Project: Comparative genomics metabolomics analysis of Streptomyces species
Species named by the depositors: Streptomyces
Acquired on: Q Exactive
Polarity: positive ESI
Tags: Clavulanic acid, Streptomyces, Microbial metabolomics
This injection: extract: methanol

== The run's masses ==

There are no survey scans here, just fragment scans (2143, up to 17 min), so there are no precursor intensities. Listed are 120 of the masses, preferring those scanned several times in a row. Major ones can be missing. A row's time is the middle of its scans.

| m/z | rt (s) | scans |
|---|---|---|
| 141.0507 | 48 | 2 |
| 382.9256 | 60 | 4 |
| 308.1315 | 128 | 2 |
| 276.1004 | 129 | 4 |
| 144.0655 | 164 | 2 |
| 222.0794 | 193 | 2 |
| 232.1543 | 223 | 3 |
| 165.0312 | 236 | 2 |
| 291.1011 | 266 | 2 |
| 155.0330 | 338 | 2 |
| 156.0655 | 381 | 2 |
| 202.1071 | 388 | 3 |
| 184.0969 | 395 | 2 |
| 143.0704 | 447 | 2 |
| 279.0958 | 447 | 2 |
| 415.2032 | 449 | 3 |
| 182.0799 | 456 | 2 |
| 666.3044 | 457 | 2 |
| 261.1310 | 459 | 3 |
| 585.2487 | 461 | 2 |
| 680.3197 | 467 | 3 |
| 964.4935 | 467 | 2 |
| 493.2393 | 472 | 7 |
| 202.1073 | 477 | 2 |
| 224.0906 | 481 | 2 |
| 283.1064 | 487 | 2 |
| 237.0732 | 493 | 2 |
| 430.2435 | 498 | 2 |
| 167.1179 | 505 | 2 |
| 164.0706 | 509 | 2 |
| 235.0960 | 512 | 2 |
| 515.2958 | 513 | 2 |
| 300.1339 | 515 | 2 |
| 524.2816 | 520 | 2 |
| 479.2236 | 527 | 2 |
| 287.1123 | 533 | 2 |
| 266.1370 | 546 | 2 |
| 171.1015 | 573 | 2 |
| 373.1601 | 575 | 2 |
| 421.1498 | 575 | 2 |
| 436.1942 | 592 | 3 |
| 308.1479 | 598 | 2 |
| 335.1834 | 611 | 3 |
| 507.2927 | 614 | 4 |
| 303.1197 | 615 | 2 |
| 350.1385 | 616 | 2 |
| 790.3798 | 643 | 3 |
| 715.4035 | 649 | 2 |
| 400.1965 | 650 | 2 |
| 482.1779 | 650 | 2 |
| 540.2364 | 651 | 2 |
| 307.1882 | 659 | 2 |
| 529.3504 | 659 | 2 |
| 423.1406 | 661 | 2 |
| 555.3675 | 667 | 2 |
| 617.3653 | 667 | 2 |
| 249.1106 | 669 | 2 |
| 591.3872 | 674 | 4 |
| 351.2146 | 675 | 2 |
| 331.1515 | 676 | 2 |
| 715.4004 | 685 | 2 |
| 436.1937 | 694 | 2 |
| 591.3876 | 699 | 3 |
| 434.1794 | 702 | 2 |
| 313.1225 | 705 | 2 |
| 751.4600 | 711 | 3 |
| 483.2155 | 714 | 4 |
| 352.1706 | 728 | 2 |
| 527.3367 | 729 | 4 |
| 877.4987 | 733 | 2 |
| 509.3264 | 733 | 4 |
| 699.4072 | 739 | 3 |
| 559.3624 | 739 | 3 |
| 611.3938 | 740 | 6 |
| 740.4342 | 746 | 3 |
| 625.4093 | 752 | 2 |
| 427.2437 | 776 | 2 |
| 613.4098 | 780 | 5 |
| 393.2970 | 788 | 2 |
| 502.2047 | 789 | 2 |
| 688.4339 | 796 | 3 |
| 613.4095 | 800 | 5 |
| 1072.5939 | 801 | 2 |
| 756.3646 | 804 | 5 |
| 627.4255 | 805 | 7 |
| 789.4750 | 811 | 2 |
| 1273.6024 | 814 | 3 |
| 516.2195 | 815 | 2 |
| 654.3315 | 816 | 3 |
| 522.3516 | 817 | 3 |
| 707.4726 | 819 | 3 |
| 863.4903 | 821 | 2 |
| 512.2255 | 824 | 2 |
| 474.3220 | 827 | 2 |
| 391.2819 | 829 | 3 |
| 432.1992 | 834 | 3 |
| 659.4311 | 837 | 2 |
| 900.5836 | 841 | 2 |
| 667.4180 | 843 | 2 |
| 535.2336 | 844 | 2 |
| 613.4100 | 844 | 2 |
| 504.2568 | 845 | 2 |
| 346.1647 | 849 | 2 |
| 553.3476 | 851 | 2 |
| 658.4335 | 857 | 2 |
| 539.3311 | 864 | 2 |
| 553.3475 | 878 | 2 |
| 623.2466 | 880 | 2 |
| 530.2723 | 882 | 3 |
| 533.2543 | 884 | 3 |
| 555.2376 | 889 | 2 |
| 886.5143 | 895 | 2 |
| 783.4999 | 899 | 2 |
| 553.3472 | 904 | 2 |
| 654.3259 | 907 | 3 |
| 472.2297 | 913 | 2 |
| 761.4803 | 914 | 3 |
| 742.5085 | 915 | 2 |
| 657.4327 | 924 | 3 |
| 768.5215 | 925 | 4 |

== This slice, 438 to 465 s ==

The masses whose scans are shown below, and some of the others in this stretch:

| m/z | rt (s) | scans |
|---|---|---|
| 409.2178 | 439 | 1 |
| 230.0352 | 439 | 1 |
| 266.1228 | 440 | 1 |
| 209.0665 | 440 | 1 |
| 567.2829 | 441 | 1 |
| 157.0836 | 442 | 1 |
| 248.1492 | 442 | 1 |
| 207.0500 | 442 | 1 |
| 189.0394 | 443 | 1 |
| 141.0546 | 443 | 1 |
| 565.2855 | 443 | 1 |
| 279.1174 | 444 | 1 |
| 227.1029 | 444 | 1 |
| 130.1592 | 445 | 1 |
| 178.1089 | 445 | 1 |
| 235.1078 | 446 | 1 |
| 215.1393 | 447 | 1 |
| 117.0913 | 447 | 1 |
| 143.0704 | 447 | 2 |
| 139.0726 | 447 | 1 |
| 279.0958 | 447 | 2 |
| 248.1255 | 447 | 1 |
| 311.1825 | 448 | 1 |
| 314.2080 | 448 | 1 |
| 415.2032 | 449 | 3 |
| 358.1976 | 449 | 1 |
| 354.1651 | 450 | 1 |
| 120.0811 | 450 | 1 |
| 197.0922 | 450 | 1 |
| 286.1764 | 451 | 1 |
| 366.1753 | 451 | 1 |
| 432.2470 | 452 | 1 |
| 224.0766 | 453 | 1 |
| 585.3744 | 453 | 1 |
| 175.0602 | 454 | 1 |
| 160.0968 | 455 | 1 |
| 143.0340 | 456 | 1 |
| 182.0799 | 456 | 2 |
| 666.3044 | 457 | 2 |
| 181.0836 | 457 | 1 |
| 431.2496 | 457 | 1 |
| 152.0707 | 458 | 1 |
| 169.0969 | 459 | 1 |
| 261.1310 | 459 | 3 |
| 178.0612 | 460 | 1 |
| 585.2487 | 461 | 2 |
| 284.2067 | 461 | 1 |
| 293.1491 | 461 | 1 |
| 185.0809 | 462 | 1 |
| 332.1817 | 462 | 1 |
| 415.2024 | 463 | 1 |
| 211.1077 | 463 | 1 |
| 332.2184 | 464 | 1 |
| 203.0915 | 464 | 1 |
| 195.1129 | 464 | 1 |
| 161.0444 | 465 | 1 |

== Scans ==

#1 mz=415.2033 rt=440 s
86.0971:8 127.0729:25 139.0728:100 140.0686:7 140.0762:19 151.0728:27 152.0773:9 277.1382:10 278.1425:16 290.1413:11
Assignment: Fragments with one fitting formula: 86.0971 C5H12N+.

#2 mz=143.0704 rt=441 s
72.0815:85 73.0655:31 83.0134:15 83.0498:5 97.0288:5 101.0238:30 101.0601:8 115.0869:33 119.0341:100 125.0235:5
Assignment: The ion is C7H11O3+. Much of the strong signal is not assigned to this ion.

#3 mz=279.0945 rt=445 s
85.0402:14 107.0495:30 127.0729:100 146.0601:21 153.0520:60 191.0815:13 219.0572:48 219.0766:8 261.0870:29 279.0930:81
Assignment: Ion formula probably C18H16OP+. This scan alone may not settle the call. Much of the strong signal is not assigned to this ion.

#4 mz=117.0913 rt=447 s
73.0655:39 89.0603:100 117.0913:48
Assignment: [M+H-H2O]+ of C6H14O3, probably 2-(2-Ethoxyethoxy)ethanol, CCOCCOCCO.
Structure candidates for C6H14O3 [M+H-H2O]+, most likely first:
0.75 2-(2-Ethoxyethoxy)ethanol, CCOCCOCCO
0.25 not listed
Peak assignments:
73.0655 C4H9O+ (loss of C2H4O)
89.0603 C4H9O2+ (loss of C2H4)
117.0913 C6H13O2+ precursor

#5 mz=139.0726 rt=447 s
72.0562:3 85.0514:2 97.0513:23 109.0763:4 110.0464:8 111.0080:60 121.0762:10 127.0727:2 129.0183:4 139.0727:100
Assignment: The ion is C6H12NaO2+. This ion alone may not settle the call.

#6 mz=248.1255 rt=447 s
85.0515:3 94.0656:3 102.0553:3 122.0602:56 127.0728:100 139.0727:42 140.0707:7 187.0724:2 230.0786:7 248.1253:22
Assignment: Tentative formulas, best first: C12H19NNaO3+, score 0.09. Fragments with one fitting formula: 140.0707 C7H10NO2+, 122.0602 C7H8NO+.

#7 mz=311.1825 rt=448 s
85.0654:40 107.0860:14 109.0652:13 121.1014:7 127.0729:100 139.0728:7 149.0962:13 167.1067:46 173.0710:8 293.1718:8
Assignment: Fragments with one fitting formula: 121.1014 C9H13+, 109.0652 C7H9O+, 107.0860 C8H11+, 85.0654 C5H9O+.

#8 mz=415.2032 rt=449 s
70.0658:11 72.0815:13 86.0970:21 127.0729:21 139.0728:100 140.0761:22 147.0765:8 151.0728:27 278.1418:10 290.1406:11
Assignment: Fragments with one fitting formula: 147.0765 C5H11N2O3+, 86.0970 C5H12N+, 72.0815 C4H10N+, 70.0658 C4H8N+. Commonly read as 86.0970 (leucine or isoleucine immonium), though other structures fit.

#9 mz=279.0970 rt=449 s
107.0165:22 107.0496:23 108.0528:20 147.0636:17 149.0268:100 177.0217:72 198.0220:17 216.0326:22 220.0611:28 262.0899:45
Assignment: Probably not a sample metabolite as such: calcium adduct ion, CaC13H21NOS+.

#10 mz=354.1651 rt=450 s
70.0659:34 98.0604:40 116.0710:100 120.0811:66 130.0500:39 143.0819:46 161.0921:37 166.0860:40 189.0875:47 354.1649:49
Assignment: [M+H]+ of C16H23N3O6; probably Ser-Thr-Phe, CC(O)C(NC(=O)C(N)CO)C(=O)NC(Cc1ccccc1)C(=O)O or a near isomer. Class: Polypeptides.
Peak assignments:
70.0659 C4H8N+
98.0604 C5H8NO+
116.0710 C5H10NO2+
120.0811 C8H10N+
130.0500 C5H8NO3+
143.0819 C6H11N2O2+
161.0921 C6H13N2O3+ (loss of C10H11NO3)
166.0860 C9H12NO2+ (loss of C7H12N2O4)
189.0875 C7H13N2O4+ (loss of C9H11NO2)
354.1649 C16H24N3O6+ precursor

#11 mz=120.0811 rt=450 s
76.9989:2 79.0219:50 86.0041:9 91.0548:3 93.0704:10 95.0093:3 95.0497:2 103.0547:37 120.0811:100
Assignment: The ion is C8H10N+.

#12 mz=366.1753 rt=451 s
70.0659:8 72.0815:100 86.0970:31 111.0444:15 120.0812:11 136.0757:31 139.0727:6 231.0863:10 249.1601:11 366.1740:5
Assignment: Fragments with one fitting formula: 136.0757 C8H10NO+, 120.0812 C8H10N+, 111.0444 C6H7O2+, 86.0970 C5H12N+, 72.0815 C4H10N+, 70.0659 C4H8N+. Commonly read as 136.0757 (tyrosine immonium), 86.0970 (leucine or isoleucine immonium), though other structures fit.

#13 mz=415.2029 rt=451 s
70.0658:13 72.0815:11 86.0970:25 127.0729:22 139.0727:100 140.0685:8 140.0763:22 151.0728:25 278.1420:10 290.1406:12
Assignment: Fragments with one fitting formula: 86.0970 C5H12N+, 72.0815 C4H10N+, 70.0658 C4H8N+. Commonly read as 86.0970 (leucine or isoleucine immonium), though other structures fit.

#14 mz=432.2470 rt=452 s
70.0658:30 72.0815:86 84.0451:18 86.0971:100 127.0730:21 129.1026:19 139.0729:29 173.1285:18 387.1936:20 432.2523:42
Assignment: Fragments with one fitting formula: 129.1026 C6H13N2O+, 86.0971 C5H12N+, 84.0451 C4H6NO+, 72.0815 C4H10N+, 70.0658 C4H8N+. Commonly read as 86.0971 (leucine or isoleucine immonium), 84.0451 (glutamate or glutamine fragment), 70.0658 (proline immonium), though other structures fit.

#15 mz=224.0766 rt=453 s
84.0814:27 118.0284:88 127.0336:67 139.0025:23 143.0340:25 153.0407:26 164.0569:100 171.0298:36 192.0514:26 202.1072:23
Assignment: Ion formula probably C7H14NO7+. This spectrum alone may not be enough to confirm it.

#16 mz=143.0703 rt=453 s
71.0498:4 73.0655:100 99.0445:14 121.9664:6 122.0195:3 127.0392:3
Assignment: The ion is C7H11O3+.
Peak assignments:
73.0655 C4H9O+ (loss of C3H2O2)
99.0445 C5H7O2+ (loss of C2H4O)

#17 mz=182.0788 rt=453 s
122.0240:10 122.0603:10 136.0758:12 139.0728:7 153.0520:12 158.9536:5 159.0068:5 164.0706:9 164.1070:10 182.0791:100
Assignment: Ion formula probably C7H13NNaO3+.

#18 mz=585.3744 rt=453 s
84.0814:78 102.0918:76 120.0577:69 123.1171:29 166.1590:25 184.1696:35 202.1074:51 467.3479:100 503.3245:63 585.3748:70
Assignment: C30H53N2O9+; most likely C30H52N2O9 as [M+H]+. No structure assigned. This scan alone may not settle the call.
Structure candidates for C30H52N2O9 [M+H]+, most likely first:
0.12 CC1(C)CC(O)CC(C)(C)N1CCOC(=O)CCC(=O)OC1CC(C)(C)N(CCOC(=O)CCC(=O)O)C(C)(C)C1 (in silico)
0.88 not listed
Peak assignments:
84.0814 C5H10N+
102.0918 C5H12NO+
120.0577 C8H8O+•
123.1171 C9H15+
166.1590 C11H20N+
184.1696 C11H22NO+
202.1074 C9H16NO4+
467.3479 C26H47N2O5+ (loss of C4H6O4)
503.3245 C26H47O9+ (loss of C4H6N2)
585.3748 C30H53N2O9+ precursor

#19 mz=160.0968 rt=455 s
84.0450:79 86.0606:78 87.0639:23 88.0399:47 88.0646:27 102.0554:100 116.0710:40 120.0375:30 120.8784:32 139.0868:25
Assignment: C7H14NO3+; most likely C7H13NO3 as [M+H]+. No structure assigned.
Peak assignments:
84.0450 C4H6NO+ (loss of C3H8O2)
86.0606 C4H8NO+ (loss of C3H6O2)
88.0399 C3H6NO2+ (loss of C4H8O)
102.0554 C4H8NO2+ (loss of C3H6O)
116.0710 C5H10NO2+ (loss of C2H4O)

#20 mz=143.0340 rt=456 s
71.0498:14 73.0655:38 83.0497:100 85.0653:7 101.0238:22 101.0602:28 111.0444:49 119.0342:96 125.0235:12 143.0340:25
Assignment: The ion is C6H7O4+.

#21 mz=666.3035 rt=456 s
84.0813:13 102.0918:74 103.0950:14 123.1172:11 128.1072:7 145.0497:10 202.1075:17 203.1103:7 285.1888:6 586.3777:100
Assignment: Fragments with one fitting formula: 128.1072 C7H14NO+, 123.1172 C9H15+, 102.0918 C5H12NO+, 84.0813 C5H10N+.

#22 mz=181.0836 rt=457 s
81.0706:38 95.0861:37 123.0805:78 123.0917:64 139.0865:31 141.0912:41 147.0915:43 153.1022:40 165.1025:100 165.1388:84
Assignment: Fragments with one fitting formula: 141.0912 C8H13O2+, 123.0917 C7H11N2+, 95.0861 C7H11+, 81.0706 C6H9+.

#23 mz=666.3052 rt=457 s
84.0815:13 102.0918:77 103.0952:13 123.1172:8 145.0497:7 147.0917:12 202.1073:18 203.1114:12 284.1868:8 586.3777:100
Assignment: Fragments with one fitting formula: 147.0917 C9H11N2+, 123.1172 C9H15+, 102.0918 C5H12NO+, 84.0815 C5H10N+.

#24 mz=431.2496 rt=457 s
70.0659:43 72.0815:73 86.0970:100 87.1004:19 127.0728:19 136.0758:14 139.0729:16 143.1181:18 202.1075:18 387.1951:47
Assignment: C19H35N4O7+; most likely C19H34N4O7 as [M+H]+. No structure assigned. This scan alone may not settle the call.
Peak assignments:
70.0659 C4H8N+
72.0815 C4H10N+
86.0970 C5H12N+
136.0758 C8H10NO+
143.1181 C7H15N2O+
202.1075 C9H16NO4+

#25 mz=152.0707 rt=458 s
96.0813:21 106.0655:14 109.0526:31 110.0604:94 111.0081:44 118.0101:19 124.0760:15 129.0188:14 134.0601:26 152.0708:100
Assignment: C8H10NO2+; most likely C8H9NO2 as [M+H]+. No structure assigned.
Structure candidates for C8H9NO2 [M+H]+, most likely first:
0.44 Acetaminophen, CC(=O)Nc1ccc(O)cc1
0.06 2-methyl-3-(2-methyl-1,3-oxazol-4-yl)prop-2-enal, CC(C=O)=Cc1coc(C)n1
0.50 not listed
Peak assignments:
96.0813 C6H10N+ (loss of C2O2)
106.0655 C7H8N+ (loss of CH2O2)
109.0526 C6H7NO+•
110.0604 C6H8NO+ (loss of C2H2O)
124.0760 C7H10NO+ (loss of CO)
134.0601 C8H8NO+ (loss of H2O)
152.0708 C8H10NO2+ precursor

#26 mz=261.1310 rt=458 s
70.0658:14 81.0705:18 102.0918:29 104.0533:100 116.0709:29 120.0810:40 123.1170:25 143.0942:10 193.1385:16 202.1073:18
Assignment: Fragments with one fitting formula: 123.1170 C9H15+, 120.0810 C8H10N+, 116.0709 C5H10NO2+, 102.0918 C5H12NO+, 81.0705 C6H9+, 70.0658 C4H8N+. Commonly read as 120.0810 (phenylalanine immonium), though other structures fit.

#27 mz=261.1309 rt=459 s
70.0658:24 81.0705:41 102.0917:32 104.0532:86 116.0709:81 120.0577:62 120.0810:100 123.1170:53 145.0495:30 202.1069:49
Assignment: Fragments with one fitting formula: 123.1170 C9H15+, 120.0810 C8H10N+, 116.0709 C5H10NO2+, 102.0917 C5H12NO+, 81.0705 C6H9+. Commonly read as 120.0810 (phenylalanine immonium), though other structures fit.

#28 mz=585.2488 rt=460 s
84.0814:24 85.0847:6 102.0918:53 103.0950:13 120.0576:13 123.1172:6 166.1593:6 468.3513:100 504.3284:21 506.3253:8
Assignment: Fragments with one fitting formula: 166.1593 C11H20N+, 123.1172 C9H15+, 102.0918 C5H12NO+, 84.0814 C5H10N+. Commonly read as 84.0814 (lysine or pipecolate immonium), though other structures fit.

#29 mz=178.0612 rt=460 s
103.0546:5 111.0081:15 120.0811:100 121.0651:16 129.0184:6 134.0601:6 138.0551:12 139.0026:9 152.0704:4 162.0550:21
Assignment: Fragments with one fitting formula: 121.0651 C8H9O+, 111.0081 C5H3O3+, 103.0546 C8H7+.

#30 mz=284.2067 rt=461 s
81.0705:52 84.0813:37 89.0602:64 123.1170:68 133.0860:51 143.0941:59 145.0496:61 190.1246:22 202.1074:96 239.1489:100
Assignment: The ion is C12H30NO6+. This scan alone may not settle the call.
Peak assignments:
81.0705 C6H9+
89.0602 C4H9O2+
123.1170 C9H15+
133.0860 C6H13O3+
145.0496 C6H9O4+
239.1489 C10H23O6+ (loss of C2H7N)

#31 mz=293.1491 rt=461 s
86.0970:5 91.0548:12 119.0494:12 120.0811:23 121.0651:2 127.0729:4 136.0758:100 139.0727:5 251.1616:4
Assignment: C15H21N2O4+; most likely C15H20N2O4 as [M+H]+. No structure assigned.
Structure candidates for C15H20N2O4 [M+H]+, most likely first:
0.31 NC(Cc1ccc(O)cc1)C(=O)NC1(C(=O)O)CCCC1
0.04 CC1CCN(C(=O)C(N)Cc2ccc(O)cc2)C1C(=O)O
0.65 not listed
Peak assignments:
86.0970 C5H12N+
91.0548 C7H7+
119.0494 C8H7O+ (loss of C7H14N2O3)
120.0811 C8H10N+ (loss of C7H11NO4)
136.0758 C8H10NO+ (loss of C7H11NO3)

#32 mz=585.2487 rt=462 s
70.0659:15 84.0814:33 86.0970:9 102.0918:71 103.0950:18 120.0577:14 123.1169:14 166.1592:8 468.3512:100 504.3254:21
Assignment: Fragments with one fitting formula: 166.1592 C11H20N+, 123.1169 C9H15+, 102.0918 C5H12NO+, 86.0970 C5H12N+, 84.0814 C5H10N+, 70.0659 C4H8N+. Commonly read as 84.0814 (lysine or pipecolate immonium), though other structures fit.

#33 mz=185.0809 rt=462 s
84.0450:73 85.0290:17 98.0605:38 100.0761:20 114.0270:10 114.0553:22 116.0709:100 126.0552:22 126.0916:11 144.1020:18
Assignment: Ion formula probably C9H13O4+. Much of the strong signal is not assigned to this ion.

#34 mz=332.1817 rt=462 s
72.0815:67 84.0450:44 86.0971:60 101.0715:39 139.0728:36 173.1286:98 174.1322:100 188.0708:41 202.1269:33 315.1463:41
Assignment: C14H26N3O6+; most likely C14H25N3O6 as [M+H]+. No structure assigned. This scan alone may not settle the call.
Peak assignments:
72.0815 C4H10N+
84.0450 C4H6NO+
86.0971 C5H12N+
101.0715 C4H9N2O+
173.1286 C8H17N2O2+ (loss of C6H9NO4)
188.0708 C11H10NO2+

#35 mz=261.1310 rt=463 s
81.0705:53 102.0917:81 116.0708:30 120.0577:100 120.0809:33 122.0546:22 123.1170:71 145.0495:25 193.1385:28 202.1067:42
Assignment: Fragments with one fitting formula: 123.1170 C9H15+, 120.0809 C8H10N+, 116.0708 C5H10NO2+, 102.0917 C5H12NO+, 81.0705 C6H9+. Commonly read as 120.0809 (phenylalanine immonium), though other structures fit.

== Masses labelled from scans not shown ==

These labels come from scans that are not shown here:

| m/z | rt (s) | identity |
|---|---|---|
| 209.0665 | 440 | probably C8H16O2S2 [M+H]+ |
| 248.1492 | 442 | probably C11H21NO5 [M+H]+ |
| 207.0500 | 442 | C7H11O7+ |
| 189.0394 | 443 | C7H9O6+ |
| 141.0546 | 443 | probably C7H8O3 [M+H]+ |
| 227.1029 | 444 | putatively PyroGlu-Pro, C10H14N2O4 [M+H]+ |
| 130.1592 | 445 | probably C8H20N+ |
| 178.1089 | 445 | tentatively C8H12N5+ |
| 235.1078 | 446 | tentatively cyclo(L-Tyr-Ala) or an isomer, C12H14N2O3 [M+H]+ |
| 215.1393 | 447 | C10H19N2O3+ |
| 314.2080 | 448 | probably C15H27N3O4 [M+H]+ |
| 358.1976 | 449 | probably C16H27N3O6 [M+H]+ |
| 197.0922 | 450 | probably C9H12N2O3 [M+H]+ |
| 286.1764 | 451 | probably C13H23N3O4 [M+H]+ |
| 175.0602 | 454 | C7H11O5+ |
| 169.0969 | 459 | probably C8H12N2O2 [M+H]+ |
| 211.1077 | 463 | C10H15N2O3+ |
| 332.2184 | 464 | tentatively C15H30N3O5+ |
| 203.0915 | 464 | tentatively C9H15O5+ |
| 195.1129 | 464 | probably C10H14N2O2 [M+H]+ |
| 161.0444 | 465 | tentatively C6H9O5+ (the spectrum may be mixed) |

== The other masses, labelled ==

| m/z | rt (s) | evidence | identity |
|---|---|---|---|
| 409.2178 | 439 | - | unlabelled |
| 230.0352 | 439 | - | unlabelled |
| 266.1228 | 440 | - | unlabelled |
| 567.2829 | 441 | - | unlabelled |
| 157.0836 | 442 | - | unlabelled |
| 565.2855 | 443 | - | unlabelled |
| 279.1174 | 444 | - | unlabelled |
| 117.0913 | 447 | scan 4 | likely 2-(2-Ethoxyethoxy)ethanol, C6H14O3 [M+H-H2O]+, usually a lab contaminant |
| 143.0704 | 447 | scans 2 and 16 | probably C7H11O3+ (the spectrum may be mixed) |
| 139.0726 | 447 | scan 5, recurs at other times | probably C6H12NaO2+ (perhaps background, or a peak's tail) |
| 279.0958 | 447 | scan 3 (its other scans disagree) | tentatively C18H16OP+ (the spectrum may be mixed) |
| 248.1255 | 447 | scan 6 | unlabelled |
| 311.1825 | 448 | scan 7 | unlabelled |
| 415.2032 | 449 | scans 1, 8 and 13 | unlabelled |
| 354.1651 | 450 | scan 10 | likely Ser-Thr-Phe or an isomer, C16H23N3O6 [M+H]+ |
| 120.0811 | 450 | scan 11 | probably C8H10N+ |
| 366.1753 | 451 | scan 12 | unlabelled |
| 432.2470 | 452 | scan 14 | unlabelled |
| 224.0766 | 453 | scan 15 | tentatively C7H14NO7+ |
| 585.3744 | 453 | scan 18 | probably C30H52N2O9 [M+H]+ |
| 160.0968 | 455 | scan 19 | probably C7H13NO3 [M+H]+ |
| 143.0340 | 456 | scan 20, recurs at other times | probably C6H7O4+ (perhaps background, or a peak's tail) |
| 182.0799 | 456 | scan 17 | tentatively C7H13NNaO3+ |
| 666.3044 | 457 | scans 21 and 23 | unlabelled |
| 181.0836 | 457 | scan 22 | unlabelled |
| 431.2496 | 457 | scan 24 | probably C19H34N4O7 [M+H]+ |
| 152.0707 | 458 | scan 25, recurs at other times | probably C8H9NO2 [M+H]+ (perhaps background, or a peak's tail) |
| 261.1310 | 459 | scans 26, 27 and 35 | unlabelled |
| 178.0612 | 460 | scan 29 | unlabelled |
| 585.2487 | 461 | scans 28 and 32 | unlabelled |
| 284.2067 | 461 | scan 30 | probably C12H30NO6+ |
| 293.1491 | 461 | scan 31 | probably C15H20N2O4 [M+H]+ |
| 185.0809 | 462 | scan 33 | tentatively C9H13O4+ (the spectrum may be mixed) |
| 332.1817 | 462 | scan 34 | probably C14H25N3O6 [M+H]+ |
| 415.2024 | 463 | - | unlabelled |